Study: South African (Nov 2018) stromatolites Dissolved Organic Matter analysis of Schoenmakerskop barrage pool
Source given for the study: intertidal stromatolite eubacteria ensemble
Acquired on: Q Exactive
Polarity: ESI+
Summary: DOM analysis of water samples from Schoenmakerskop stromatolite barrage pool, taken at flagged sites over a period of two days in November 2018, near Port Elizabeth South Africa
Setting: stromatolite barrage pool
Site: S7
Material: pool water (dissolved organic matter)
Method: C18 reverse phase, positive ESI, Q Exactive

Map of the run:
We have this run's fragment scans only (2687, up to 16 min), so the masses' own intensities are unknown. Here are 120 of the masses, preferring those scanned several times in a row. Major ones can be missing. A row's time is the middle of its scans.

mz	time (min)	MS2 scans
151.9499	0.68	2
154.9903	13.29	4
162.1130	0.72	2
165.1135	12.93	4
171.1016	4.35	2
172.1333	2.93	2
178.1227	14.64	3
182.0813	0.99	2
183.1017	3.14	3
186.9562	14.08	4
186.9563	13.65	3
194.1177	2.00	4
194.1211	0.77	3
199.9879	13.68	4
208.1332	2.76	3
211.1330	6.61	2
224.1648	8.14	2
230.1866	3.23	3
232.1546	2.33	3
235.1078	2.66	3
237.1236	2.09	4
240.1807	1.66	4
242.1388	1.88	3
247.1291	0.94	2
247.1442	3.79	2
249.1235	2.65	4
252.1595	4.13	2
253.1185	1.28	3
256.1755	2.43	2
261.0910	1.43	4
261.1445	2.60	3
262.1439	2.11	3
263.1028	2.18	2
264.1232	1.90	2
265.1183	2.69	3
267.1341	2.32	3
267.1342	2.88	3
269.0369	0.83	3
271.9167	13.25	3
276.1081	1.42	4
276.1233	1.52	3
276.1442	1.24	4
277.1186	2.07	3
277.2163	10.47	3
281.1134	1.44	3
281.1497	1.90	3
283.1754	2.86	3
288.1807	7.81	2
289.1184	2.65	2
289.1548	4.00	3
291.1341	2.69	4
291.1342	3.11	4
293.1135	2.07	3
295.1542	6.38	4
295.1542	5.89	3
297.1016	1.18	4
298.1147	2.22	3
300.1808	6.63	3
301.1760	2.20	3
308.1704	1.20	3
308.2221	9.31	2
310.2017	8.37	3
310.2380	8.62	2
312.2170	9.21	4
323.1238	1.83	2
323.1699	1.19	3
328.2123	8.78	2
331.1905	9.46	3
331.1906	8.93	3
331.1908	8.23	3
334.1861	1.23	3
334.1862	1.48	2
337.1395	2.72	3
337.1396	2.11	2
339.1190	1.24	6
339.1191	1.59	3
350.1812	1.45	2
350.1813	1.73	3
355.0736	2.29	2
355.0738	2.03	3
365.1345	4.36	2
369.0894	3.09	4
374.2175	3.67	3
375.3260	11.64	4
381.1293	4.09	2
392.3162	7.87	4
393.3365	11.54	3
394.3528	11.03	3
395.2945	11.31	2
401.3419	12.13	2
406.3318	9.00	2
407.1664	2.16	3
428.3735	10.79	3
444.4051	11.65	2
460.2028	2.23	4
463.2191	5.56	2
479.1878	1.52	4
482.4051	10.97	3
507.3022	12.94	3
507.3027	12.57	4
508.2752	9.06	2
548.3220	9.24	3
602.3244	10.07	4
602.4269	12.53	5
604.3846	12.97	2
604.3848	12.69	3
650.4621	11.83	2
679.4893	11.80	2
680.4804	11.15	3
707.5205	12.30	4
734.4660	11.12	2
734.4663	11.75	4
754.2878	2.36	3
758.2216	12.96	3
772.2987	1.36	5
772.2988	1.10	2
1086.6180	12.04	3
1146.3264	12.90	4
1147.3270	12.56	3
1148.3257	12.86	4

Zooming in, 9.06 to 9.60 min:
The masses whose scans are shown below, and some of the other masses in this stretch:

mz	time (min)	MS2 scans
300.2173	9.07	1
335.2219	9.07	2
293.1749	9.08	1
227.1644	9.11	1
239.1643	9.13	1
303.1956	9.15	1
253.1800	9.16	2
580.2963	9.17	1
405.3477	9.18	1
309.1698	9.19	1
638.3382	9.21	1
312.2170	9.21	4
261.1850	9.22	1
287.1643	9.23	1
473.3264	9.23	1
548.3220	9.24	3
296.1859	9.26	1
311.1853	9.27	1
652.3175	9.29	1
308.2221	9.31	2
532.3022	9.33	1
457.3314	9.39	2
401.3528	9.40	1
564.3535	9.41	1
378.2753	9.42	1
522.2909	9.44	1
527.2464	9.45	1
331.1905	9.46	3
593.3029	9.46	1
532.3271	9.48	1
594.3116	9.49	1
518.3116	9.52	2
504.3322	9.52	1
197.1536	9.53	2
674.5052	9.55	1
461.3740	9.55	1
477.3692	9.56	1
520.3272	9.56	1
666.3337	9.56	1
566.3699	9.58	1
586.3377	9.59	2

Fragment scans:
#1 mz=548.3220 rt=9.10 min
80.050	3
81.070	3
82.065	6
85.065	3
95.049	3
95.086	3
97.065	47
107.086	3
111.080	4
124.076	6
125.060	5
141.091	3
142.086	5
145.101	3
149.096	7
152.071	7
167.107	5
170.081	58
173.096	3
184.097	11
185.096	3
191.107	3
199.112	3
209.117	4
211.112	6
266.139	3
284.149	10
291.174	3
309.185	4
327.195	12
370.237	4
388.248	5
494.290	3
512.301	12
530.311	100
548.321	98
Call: Ion formula C30H46NO8+; adduct and structure open. Estimated probability 0.98.
Assigned peaks: 82.065 C5H8N+; 97.065 C6H9O+; 124.076 C7H10NO+; 125.060 C7H9O2+; 142.086 C7H12NO2+; 149.096 C10H13O+; 152.071 C8H10NO2+; 167.107 C10H15O2+; 170.081 C8H12NO3+; 184.097 C9H14NO3+; 211.112 C15H15O+; 284.149 C14H22NO5+; 309.185 C21H25O2+; 327.195 C21H27O3+; 388.248 C23H34NO4+ (loss of C7H12O4); 512.301 C30H42NO6+ (loss of 2 H2O); 530.311 C30H44NO7+ (loss of H2O); 548.321 precursor

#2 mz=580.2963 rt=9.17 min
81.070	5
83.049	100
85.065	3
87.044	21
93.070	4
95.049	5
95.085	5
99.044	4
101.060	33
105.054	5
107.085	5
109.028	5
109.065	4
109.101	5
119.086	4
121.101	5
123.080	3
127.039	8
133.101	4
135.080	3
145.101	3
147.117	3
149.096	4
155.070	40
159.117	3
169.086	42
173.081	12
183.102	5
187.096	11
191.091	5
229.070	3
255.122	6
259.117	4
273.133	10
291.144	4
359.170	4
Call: Ion C26H46NO13+, likely [M+NH4]+ of C26H42O13; structure open. Estimated probability 0.97. Likely class: Carboxylic acids and derivatives.
Assigned peaks: 81.070 C6H9+; 83.049 C5H7O+; 87.044 C4H7O2+; 93.070 C7H9+; 95.049 C6H7O+; 95.085 C7H11+; 101.060 C5H9O2+; 105.054 C4H9O3+; 107.085 C8H11+; 109.028 C6H5O2+; 109.065 C7H9O+; 109.101 C8H13+; 119.086 C9H11+; 127.039 C6H7O3+; 155.070 C8H11O3+; 169.086 C9H13O3+; 173.081 C8H13O4+; 183.102 C10H15O3+; 187.096 C9H15O4+; 191.091 C8H15O5+; 255.122 C13H19O5+; 259.117 C12H19O6+; 273.133 C13H21O6+; 359.170 C17H27O8+

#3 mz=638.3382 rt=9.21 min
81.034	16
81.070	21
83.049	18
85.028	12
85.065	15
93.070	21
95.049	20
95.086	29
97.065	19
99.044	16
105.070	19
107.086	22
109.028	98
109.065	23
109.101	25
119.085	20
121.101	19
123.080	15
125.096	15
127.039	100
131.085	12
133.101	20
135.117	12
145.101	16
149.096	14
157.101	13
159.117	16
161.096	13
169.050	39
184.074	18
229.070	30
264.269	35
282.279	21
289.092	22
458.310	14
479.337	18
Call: Tentative composition C29H52NO14+. Estimated probability 0.57.
Assigned peaks: 81.034 C5H5O+; 81.070 C6H9+; 83.049 C5H7O+; 85.028 C4H5O2+; 85.065 C5H9O+; 93.070 C7H9+; 95.049 C6H7O+; 95.086 C7H11+; 97.065 C6H9O+; 99.044 C5H7O2+; 105.070 C8H9+; 107.086 C8H11+; 109.028 C6H5O2+; 109.065 C7H9O+; 109.101 C8H13+; 119.085 C9H11+; 125.096 C8H13O+; 127.039 C6H7O3+; 131.085 C10H11+; 135.117 C10H15+; 149.096 C10H13O+; 157.101 C12H13+; 159.117 C12H15+; 161.096 C11H13O+; 169.050 C8H9O4+; 229.070 C10H13O6+; 264.269 C18H34N+; 282.279 C18H36NO+; 289.092 C12H17O8+; 458.310 C24H44NO7+ (loss of C5H8O7); 479.337 C28H47O6+ (loss of CH5NO8)

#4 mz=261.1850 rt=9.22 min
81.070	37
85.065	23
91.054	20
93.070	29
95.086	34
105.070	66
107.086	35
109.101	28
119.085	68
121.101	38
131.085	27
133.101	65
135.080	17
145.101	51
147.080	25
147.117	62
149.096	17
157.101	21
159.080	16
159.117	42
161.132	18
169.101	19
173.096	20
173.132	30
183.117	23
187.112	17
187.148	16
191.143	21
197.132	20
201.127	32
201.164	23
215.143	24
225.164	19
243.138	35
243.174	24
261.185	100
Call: Ion formula C17H25O2+; adduct and structure open. Estimated probability 0.99.
Assigned peaks: 81.070 C6H9+ (loss of C11H16O2); 85.065 C5H9O+ (loss of C12H16O); 91.054 C7H7+ (loss of C10H18O2); 93.070 C7H9+ (loss of C10H16O2); 95.086 C7H11+ (loss of C10H14O2); 105.070 C8H9+ (loss of C9H16O2); 107.086 C8H11+ (loss of C9H14O2); 109.101 C8H13+ (loss of C9H12O2); 119.085 C9H11+ (loss of C8H14O2); 131.085 C10H11+ (loss of C7H14O2); 147.080 C10H11O+ (loss of C7H14O); 147.117 C11H15+ (loss of C6H10O2); 149.096 C10H13O+ (loss of C7H12O); 157.101 C12H13+ (loss of C5H12O2); 159.080 C11H11O+ (loss of C6H14O); 159.117 C12H15+ (loss of C5H10O2); 161.132 C12H17+ (loss of C5H8O2); 173.096 C12H13O+ (loss of C5H12O); 173.132 C13H17+ (loss of C4H8O2); 183.117 C14H15+; 187.112 C13H15O+ (loss of C4H10O); 187.148 C14H19+ (loss of C3H6O2); 191.143 C13H19O+ (loss of C4H6O); 197.132 C15H17+; 201.127 C14H17O+ (loss of C3H8O); 201.164 C15H21+ (loss of C2H4O2); 215.143 C15H19O+ (loss of C2H6O); 225.164 C17H21+ (loss of 2 H2O); 243.174 C17H23O+ (loss of H2O); 261.185 precursor

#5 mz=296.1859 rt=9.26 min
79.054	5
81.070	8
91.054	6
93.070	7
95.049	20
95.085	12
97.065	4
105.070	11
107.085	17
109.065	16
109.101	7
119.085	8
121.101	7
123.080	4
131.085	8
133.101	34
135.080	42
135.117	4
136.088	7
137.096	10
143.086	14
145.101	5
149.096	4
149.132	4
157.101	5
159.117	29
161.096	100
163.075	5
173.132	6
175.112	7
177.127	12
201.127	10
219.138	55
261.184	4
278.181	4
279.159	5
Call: Ion formula C16H26NO4+; adduct and structure open. Estimated probability 1.00.
Assigned peaks: 79.054 C6H7+; 81.070 C6H9+; 91.054 C7H7+; 93.070 C7H9+; 95.049 C6H7O+; 95.085 C7H11+; 97.065 C6H9O+ (loss of C10H17NO3); 105.070 C8H9+ (loss of C8H17NO4); 107.085 C8H11+ (loss of C8H15NO4); 109.065 C7H9O+ (loss of C9H17NO3); 109.101 C8H13+ (loss of C8H13NO4); 119.085 C9H11+ (loss of C7H15NO4); 131.085 C10H11+ (loss of C6H15NO4); 135.117 C10H15+ (loss of C6H11NO4); 137.096 C9H13O+ (loss of C7H13NO3); 143.086 C11H11+; 149.096 C10H13O+ (loss of C6H13NO3); 149.132 C11H17+ (loss of C5H9NO4); 157.101 C12H13+; 159.117 C12H15+ (loss of C4H11NO4); 161.096 C11H13O+ (loss of C5H13NO3); 163.075 C10H11O2+ (loss of C6H15NO2); 173.132 C13H17+ (loss of C3H9NO4); 175.112 C12H15O+ (loss of C4H11NO3); 177.127 C12H17O+ (loss of C4H9NO3); 201.127 C14H17O+; 219.138 C14H19O2+ (loss of C2H7NO2); 279.159 C16H23O4+ (loss of NH3)

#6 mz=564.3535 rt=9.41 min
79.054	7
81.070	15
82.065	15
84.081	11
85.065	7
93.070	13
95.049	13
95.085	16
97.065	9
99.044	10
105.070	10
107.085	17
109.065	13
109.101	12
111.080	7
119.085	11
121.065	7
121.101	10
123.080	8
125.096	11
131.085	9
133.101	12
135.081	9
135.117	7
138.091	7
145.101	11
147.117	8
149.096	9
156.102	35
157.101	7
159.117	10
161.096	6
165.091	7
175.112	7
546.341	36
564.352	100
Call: Ion formula C31H50NO8+; adduct and structure open. Estimated probability 0.98.
Assigned peaks: 79.054 C6H7+; 81.070 C6H9+; 82.065 C5H8N+; 84.081 C5H10N+; 85.065 C5H9O+; 93.070 C7H9+; 95.049 C6H7O+; 95.085 C7H11+; 97.065 C6H9O+; 99.044 C5H7O2+; 105.070 C8H9+; 107.085 C8H11+; 109.065 C7H9O+; 109.101 C8H13+; 111.080 C7H11O+; 119.085 C9H11+; 121.065 C8H9O+; 125.096 C8H13O+; 131.085 C10H11+; 135.117 C10H15+; 138.091 C8H12NO+; 147.117 C11H15+; 149.096 C10H13O+; 156.102 C8H14NO2+; 157.101 C12H13+; 159.117 C12H15+; 161.096 C11H13O+; 165.091 C10H13O2+; 175.112 C12H15O+; 546.341 C31H48NO7+ (loss of H2O); 564.352 precursor

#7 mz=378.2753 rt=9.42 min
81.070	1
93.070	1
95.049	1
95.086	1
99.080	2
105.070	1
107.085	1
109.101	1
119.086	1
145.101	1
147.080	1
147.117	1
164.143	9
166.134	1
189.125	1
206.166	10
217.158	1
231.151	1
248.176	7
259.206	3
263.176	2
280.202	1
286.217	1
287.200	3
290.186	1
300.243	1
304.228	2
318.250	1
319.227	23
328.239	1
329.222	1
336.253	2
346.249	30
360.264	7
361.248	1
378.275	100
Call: Ion C21H36N3O3+, likely [M+H]+ of C21H35N3O3; structure open. Estimated probability 0.98.
Assigned peaks: 99.080 C6H11O+; 164.143 C11H18N+; 248.176 C14H22N3O+ (loss of C7H14O2); 259.206 C18H27O+ (loss of C3H9N3O2); 263.176 C15H23N2O2+ (loss of C6H13NO); 287.200 C19H27O2+ (loss of C2H9N3O); 304.228 C19H30NO2+ (loss of C2H6N2O); 319.227 C20H31O3+ (loss of CH5N3); 336.253 C20H34NO3+ (loss of CH2N2); 346.249 C20H32N3O2+ (loss of CH4O); 360.264 C21H34N3O2+ (loss of H2O); 378.275 precursor

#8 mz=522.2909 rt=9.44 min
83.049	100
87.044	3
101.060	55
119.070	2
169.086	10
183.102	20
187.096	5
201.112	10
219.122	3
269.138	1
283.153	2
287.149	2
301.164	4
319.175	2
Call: Ion C24H44NO11+, likely [M+NH4]+ of C24H40O11; structure open. Estimated probability 0.99.
Assigned peaks: 83.049 C5H7O+; 101.060 C5H9O2+; 169.086 C9H13O3+; 183.102 C10H15O3+; 187.096 C9H15O4+; 201.112 C10H17O4+; 301.164 C15H25O6+

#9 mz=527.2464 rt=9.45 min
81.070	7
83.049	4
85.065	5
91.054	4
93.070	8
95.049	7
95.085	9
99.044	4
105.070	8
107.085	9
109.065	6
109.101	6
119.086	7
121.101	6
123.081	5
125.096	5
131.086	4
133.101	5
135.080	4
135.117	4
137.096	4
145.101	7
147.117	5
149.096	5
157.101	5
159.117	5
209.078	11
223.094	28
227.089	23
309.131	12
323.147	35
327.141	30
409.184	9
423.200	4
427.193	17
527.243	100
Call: Comes out with scan 8, and together they fit one molecule, C24H40O11, as [M+NH4]+ there and [M+Na]+ here. The ion is then C24H40NaO11+.
Assigned peaks: 81.070 C6H9+; 83.049 C5H7O+; 85.065 C5H9O+; 91.054 C7H7+; 93.070 C7H9+; 95.049 C6H7O+; 95.085 C7H11+; 99.044 C5H7O2+; 105.070 C8H9+; 107.085 C8H11+; 109.065 C7H9O+; 109.101 C8H13+; 119.086 C9H11+; 125.096 C8H13O+; 131.086 C10H11+; 135.117 C10H15+; 137.096 C9H13O+; 147.117 C11H15+; 149.096 C10H13O+; 157.101 C12H13+; 159.117 C12H15+; 209.078 C9H14NaO4+; 223.094 C10H16NaO4+; 227.089 C9H16NaO5+; 309.131 C14H22NaO6+; 323.147 C15H24NaO6+; 327.141 C14H24NaO7+; 409.184 C19H30NaO8+ (loss of C5H10O3); 427.193 C19H32NaO9+ (loss of C5H8O2); 527.243 precursor

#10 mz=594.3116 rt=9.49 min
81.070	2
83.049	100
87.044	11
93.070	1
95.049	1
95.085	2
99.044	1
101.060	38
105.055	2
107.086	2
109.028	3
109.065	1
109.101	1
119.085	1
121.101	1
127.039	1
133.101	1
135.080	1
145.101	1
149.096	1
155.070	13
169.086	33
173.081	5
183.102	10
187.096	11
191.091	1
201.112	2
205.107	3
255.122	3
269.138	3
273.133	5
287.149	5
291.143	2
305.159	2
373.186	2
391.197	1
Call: Ion C27H48NO13+, likely [M+NH4]+ of C27H44O13; structure open. Estimated probability 0.99.
Assigned peaks: 83.049 C5H7O+; 87.044 C4H7O2+; 101.060 C5H9O2+; 155.070 C8H11O3+; 169.086 C9H13O3+; 173.081 C8H13O4+; 183.102 C10H15O3+; 187.096 C9H15O4+; 273.133 C13H21O6+; 287.149 C14H23O6+

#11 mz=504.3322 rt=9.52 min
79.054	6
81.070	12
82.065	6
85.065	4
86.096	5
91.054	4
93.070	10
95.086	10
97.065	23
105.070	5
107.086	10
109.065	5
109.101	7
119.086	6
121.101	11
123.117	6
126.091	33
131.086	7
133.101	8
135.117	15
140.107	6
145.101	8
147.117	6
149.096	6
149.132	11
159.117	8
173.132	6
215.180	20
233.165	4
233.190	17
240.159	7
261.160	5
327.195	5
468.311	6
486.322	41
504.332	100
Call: Ion formula C29H46NO6+; adduct and structure open. Estimated probability 0.98.
Assigned peaks: 79.054 C6H7+; 81.070 C6H9+; 82.065 C5H8N+; 85.065 C5H9O+; 86.096 C5H12N+; 91.054 C7H7+; 93.070 C7H9+; 95.086 C7H11+; 97.065 C6H9O+; 105.070 C8H9+; 107.086 C8H11+; 109.065 C7H9O+; 109.101 C8H13+; 119.086 C9H11+; 123.117 C9H15+; 126.091 C7H12NO+; 131.086 C10H11+; 135.117 C10H15+; 140.107 C8H14NO+; 147.117 C11H15+; 149.096 C10H13O+; 149.132 C11H17+; 159.117 C12H15+; 173.132 C13H17+; 215.180 C16H23+; 233.190 C16H25O+; 240.159 C13H22NO3+; 327.195 C21H27O3+ (loss of C8H19NO3); 468.311 C29H42NO4+ (loss of 2 H2O); 486.322 C29H44NO5+ (loss of H2O); 504.332 precursor

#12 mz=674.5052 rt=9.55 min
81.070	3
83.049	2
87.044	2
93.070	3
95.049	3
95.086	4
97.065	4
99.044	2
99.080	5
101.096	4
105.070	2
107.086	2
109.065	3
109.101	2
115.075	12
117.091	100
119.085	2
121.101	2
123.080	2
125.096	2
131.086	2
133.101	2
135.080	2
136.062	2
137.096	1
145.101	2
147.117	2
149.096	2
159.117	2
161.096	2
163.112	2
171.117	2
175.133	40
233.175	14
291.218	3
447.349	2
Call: Tentatively PPG (11), CC(O)COC(C)COC(C)COC(C)COC(C)COC(C)COC(C)COC(C)COC(C)COC(C)COC(C)CO (C33H68O12, [M+NH4]+). Estimated probability 0.68. Likely class: Organooxygen compounds.
Candidates for C33H68O12 [M+NH4]+, with the chance of each: PPG (11), CC(O)COC(C)COC(C)COC(C)COC(C)COC(C)COC(C)COC(C)COC(C)COC(C)COC(C)CO: 68%; none of these: 32%
Assigned peaks: 99.080 C6H11O+; 101.096 C6H13O+; 115.075 C6H11O2+; 117.091 C6H13O2+; 175.133 C9H19O3+; 233.175 C12H25O4+

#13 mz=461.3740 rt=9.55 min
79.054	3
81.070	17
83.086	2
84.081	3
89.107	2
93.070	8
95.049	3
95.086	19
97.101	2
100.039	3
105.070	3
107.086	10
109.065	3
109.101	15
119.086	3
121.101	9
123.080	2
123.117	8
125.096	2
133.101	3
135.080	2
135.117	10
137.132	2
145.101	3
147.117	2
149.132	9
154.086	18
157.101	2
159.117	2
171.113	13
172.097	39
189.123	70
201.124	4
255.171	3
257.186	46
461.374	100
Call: Ion C28H49N2O3+, likely [M+H]+ of C28H48N2O3; structure open. Estimated probability 0.77.
Assigned peaks: 79.054 C6H7+; 81.070 C6H9+; 93.070 C7H9+; 95.086 C7H11+; 105.070 C8H9+; 107.086 C8H11+; 109.065 C7H9O+; 109.101 C8H13+; 123.117 C9H15+; 135.117 C10H15+; 149.132 C11H17+; 154.086 C8H12NO2+; 171.113 C8H15N2O2+; 172.097 C8H14NO3+; 189.123 C8H17N2O3+; 201.124 C9H17N2O3+; 255.171 C13H23N2O3+; 257.186 C13H25N2O3+; 461.374 precursor

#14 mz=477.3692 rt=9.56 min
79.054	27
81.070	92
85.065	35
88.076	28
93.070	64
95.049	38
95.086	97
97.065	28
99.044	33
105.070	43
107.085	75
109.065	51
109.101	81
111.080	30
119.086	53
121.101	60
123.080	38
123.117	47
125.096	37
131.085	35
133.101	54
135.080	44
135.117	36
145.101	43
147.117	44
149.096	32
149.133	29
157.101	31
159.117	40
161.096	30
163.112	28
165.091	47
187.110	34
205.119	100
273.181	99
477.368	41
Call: Tentative composition C28H49N2O4+. Estimated probability 0.72.
Assigned peaks: 79.054 C6H7+; 81.070 C6H9+; 85.065 C5H9O+; 88.076 C4H10NO+; 93.070 C7H9+; 95.049 C6H7O+; 95.086 C7H11+; 97.065 C6H9O+; 99.044 C5H7O2+; 105.070 C8H9+; 107.085 C8H11+; 109.065 C7H9O+; 109.101 C8H13+; 111.080 C7H11O+; 119.086 C9H11+; 123.117 C9H15+; 125.096 C8H13O+; 131.085 C10H11+; 135.117 C10H15+; 147.117 C11H15+; 149.096 C10H13O+; 149.133 C11H17+; 157.101 C12H13+; 159.117 C12H15+; 161.096 C11H13O+; 163.112 C11H15O+; 165.091 C10H13O2+; 205.119 C8H17N2O4+; 273.181 C13H25N2O4+; 477.368 precursor

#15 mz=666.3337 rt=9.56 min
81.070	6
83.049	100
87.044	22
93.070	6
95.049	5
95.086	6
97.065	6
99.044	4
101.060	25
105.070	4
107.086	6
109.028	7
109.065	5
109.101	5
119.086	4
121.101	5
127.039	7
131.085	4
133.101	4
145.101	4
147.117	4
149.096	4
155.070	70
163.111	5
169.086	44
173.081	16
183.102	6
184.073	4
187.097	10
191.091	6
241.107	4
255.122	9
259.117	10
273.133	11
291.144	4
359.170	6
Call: Ion C30H52NO15+, likely [M+NH4]+ of C30H48O15; structure open. Estimated probability 0.96.
Assigned peaks: 81.070 C6H9+; 83.049 C5H7O+; 87.044 C4H7O2+; 93.070 C7H9+; 95.049 C6H7O+; 95.086 C7H11+; 97.065 C6H9O+; 101.060 C5H9O2+; 105.070 C8H9+; 107.086 C8H11+; 109.028 C6H5O2+; 109.065 C7H9O+; 109.101 C8H13+; 127.039 C6H7O3+; 155.070 C8H11O3+; 163.111 C11H15O+; 169.086 C9H13O3+; 173.081 C8H13O4+; 183.102 C10H15O3+; 187.097 C9H15O4+; 191.091 C8H15O5+; 241.107 C12H17O5+; 255.122 C13H19O5+; 259.117 C12H19O6+; 273.133 C13H21O6+; 359.170 C17H27O8+

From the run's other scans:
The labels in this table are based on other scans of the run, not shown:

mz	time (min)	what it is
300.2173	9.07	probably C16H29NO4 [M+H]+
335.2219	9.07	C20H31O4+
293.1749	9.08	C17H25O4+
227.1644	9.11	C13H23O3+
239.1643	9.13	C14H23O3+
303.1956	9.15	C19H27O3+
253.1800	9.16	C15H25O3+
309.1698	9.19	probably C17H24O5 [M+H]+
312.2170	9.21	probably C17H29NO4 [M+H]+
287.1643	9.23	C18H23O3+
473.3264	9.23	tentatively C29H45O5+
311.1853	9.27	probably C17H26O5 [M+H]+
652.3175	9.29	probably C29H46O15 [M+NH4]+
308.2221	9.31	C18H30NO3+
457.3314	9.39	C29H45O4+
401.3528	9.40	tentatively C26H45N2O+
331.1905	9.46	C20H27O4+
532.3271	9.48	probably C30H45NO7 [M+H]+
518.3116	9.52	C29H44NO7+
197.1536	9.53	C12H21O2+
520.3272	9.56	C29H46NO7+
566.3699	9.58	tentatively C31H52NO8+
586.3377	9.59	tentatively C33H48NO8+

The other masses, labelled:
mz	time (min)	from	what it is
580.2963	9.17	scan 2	probably C26H42O13 [M+NH4]+
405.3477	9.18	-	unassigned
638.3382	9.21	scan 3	tentatively C29H52NO14+
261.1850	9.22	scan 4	C17H25O2+
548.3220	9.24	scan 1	C30H46NO8+
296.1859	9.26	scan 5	C16H26NO4+
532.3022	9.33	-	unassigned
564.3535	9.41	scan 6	C31H50NO8+
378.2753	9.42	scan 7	probably C21H35N3O3 [M+H]+
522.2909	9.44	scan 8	probably C24H40O11 [M+NH4]+
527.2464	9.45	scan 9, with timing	probably [M+Na]+ of the molecule that gives 522.2909 (C24H40O11)
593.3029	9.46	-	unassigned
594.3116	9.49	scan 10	probably C27H44O13 [M+NH4]+
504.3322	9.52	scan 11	C29H46NO6+
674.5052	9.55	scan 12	tentatively PPG (11), C33H68O12 [M+NH4]+, usually a lab contaminant
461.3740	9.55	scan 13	probably C28H48N2O3 [M+H]+
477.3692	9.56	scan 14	tentatively C28H49N2O4+
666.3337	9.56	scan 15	probably C30H48O15 [M+NH4]+

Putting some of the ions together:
- At 9.44 min, 2 masses probably come from one molecule, C24H40O11: 522.2909 [M+NH4]+ and 527.2464 [M+Na]+.